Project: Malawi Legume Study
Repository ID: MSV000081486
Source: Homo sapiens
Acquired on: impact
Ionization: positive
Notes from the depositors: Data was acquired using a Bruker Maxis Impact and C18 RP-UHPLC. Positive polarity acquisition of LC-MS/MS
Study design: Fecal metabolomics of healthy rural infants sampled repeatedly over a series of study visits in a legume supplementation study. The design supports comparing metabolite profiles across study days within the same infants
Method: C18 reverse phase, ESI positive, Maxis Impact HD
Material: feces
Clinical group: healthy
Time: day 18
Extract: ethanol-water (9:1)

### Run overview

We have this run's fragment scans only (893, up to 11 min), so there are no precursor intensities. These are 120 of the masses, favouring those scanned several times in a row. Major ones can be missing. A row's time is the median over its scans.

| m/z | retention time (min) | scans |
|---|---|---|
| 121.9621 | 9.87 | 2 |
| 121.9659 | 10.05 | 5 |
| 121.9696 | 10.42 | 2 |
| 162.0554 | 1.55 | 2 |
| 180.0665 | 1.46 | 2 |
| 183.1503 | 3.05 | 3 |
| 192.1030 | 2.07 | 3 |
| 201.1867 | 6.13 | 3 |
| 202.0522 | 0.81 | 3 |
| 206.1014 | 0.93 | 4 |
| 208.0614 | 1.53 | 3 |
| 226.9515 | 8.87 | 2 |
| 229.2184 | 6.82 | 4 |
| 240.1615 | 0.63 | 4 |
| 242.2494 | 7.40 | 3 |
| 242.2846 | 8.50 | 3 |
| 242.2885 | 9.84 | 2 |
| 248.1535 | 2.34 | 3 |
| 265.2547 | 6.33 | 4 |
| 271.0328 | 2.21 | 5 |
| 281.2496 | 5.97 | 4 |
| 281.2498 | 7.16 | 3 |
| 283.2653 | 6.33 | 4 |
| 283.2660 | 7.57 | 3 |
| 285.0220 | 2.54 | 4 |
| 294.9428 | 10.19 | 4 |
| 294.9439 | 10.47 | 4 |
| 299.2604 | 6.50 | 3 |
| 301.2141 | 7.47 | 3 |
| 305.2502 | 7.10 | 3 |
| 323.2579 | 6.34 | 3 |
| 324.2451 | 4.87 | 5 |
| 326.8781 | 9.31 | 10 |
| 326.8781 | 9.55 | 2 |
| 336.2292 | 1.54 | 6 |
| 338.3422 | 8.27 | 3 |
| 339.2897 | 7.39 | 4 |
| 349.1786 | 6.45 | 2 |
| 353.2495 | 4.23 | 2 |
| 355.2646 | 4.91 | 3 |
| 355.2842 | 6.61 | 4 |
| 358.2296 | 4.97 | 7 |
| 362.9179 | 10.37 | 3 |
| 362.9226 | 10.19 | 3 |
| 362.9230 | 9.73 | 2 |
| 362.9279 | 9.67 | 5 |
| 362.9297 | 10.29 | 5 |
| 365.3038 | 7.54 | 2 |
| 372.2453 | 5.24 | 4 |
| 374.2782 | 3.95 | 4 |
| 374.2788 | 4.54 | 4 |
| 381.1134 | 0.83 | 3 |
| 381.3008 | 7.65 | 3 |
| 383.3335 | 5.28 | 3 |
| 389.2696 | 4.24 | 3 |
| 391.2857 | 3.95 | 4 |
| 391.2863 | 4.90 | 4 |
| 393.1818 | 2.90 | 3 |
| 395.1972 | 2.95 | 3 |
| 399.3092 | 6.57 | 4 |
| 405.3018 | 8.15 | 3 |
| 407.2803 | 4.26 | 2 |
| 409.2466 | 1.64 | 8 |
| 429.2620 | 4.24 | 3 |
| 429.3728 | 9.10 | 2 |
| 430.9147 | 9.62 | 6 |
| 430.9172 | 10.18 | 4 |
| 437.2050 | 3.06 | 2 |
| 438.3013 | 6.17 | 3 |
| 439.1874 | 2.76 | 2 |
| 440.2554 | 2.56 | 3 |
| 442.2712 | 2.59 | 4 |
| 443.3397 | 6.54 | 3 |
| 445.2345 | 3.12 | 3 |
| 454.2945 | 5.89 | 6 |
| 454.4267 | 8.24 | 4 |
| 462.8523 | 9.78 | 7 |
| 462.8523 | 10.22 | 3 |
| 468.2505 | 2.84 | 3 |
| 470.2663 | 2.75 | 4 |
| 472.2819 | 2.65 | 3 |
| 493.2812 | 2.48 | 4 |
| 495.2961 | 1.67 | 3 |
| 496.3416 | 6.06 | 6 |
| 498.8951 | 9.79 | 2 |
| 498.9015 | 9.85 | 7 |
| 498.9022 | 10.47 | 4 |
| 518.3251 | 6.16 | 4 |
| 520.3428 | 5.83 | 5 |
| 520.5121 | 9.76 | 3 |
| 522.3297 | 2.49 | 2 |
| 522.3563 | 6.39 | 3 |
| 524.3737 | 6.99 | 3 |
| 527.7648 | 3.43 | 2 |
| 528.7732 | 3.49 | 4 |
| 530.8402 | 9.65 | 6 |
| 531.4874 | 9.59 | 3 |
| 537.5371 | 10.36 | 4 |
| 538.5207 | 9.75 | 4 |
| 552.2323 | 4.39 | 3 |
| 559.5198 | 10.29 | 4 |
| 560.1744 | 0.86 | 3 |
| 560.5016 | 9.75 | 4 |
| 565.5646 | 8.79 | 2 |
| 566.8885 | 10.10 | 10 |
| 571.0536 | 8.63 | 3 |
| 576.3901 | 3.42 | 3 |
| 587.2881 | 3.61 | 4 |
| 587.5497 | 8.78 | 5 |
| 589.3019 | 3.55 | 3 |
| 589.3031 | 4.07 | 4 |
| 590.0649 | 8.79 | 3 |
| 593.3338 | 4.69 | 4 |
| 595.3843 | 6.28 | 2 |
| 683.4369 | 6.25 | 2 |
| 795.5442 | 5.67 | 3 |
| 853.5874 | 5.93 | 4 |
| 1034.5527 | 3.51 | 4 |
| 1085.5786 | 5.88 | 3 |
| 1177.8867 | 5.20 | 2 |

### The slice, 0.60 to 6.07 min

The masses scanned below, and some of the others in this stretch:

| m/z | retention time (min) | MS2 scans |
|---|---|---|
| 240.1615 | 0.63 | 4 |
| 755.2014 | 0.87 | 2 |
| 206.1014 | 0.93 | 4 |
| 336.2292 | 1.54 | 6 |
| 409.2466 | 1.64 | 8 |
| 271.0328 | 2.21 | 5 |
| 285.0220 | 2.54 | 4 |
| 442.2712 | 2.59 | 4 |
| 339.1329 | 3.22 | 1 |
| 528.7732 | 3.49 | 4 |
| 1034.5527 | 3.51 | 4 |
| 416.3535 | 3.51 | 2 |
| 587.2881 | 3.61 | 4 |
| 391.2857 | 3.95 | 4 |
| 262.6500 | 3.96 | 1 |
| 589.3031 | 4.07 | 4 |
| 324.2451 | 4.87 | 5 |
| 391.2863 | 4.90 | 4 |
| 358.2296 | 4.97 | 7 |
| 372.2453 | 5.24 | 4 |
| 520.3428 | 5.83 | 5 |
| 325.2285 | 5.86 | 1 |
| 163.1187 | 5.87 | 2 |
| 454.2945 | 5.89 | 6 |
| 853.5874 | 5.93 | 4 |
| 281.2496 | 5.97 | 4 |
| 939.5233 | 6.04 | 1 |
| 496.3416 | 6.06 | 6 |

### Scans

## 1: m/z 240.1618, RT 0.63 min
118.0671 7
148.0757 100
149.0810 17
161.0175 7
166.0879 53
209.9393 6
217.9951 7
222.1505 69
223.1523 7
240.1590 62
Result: Ion formula C13H22NO3+; adduct and structure open. This scan alone may not settle the call.

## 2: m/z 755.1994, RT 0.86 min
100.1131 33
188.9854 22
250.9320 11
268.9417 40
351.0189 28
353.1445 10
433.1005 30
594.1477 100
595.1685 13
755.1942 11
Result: Fragments with one fitting formula: 100.1131 C6H14N+. No formula scored well. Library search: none.

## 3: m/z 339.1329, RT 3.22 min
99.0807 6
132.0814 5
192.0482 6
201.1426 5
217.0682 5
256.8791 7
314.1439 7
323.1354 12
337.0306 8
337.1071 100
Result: Ion formula C17H20N2NaO4+; adduct and structure open. Another ion of the same compound would help confirm this. Some main peaks are unassigned, so the spectrum may be mixed.

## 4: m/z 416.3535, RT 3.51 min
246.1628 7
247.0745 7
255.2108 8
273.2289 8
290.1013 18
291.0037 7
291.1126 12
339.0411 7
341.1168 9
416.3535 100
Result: Best ion formula, uncertain: C27H46NO2+. Possibly formed in the source.

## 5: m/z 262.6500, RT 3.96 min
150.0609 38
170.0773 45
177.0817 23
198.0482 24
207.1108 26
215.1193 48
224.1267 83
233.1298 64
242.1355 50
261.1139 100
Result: No formula scored well. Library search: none.

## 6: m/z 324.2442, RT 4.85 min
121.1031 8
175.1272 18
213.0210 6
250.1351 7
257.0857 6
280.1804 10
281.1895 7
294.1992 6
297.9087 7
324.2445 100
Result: Best ion formula, uncertain: C21H30N3+.

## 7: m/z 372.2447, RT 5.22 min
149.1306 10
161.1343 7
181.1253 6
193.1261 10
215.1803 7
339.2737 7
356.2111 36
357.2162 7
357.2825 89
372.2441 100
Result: Ion formula C25H30N3+; adduct and structure open. This scan alone may not settle the call.

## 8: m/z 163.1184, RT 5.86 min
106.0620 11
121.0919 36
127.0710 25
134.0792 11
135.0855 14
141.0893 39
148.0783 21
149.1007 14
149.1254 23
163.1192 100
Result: No formula scored well. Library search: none.

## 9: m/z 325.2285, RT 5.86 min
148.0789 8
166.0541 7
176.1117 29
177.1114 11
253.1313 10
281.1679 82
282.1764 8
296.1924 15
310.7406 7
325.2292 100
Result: Best ion formula, uncertain: C21H29N2O+. This scan alone may not settle the call. Some main peaks are unassigned, so the spectrum may be mixed.

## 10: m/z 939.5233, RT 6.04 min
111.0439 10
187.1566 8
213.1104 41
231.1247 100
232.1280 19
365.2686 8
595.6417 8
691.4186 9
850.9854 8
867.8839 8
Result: Best ion formula, uncertain: C45H79O20+. This scan alone may not settle the call.
Possible structures for C45H78O20 [M+H]+ (probability): CCCCCC1CCCCCCCCCC(=O)OC2C(OC(C)C(O)C2OC(=O)C(C)C(C)O)OC2C(O)C(C)OC(OC3C(O1)OC(C)C(O)C3O)C2OC1OC(C)C(O)C(O)C1O, p=13%; Scammonin ii, CCCCCC1CCCCCCCCCC(=O)OC2C(OC3OC(C)C(O)C(O)C3O)C(C)OC(OC3C(OC(CO)C(O)C3O)OC3C(O1)OC(C)C(O)C3O)C2OC(=O)C(C)CC, p=11%; other, p=76%
Peak assignments: 111.0439 C6H7O2+; 231.1247 C11H19O5+; 365.2686 C22H37O4+

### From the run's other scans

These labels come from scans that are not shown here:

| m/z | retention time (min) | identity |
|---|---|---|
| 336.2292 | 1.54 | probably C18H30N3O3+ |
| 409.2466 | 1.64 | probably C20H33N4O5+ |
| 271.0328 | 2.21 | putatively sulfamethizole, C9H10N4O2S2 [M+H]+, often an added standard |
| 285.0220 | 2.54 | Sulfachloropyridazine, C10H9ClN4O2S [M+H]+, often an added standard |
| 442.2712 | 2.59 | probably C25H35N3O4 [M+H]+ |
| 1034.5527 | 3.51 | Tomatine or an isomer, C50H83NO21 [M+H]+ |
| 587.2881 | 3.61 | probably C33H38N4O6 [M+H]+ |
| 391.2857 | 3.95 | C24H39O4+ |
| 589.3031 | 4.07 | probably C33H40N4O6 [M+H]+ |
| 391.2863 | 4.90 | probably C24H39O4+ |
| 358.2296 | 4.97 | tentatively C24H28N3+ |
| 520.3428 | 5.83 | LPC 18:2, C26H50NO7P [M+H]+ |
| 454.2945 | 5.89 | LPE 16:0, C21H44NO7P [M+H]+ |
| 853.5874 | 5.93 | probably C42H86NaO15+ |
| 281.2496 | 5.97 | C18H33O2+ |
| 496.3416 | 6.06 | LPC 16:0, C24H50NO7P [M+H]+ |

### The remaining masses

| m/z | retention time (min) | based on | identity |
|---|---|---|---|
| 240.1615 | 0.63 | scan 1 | probably C13H22NO3+ |
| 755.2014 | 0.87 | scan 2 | unknown |
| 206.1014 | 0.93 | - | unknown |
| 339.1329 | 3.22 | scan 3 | probably C17H20N2NaO4+ (the spectrum may be mixed) |
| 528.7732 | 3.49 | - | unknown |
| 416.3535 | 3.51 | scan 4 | tentatively C27H46NO2+ |
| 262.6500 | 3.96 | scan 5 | unknown |
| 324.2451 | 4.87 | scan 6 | tentatively C21H30N3+ |
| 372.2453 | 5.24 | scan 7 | probably C25H30N3+ |
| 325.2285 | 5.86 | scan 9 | tentatively C21H29N2O+ (the spectrum may be mixed) |
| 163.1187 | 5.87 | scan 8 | unknown |
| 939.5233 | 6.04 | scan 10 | tentatively C45H79O20+ |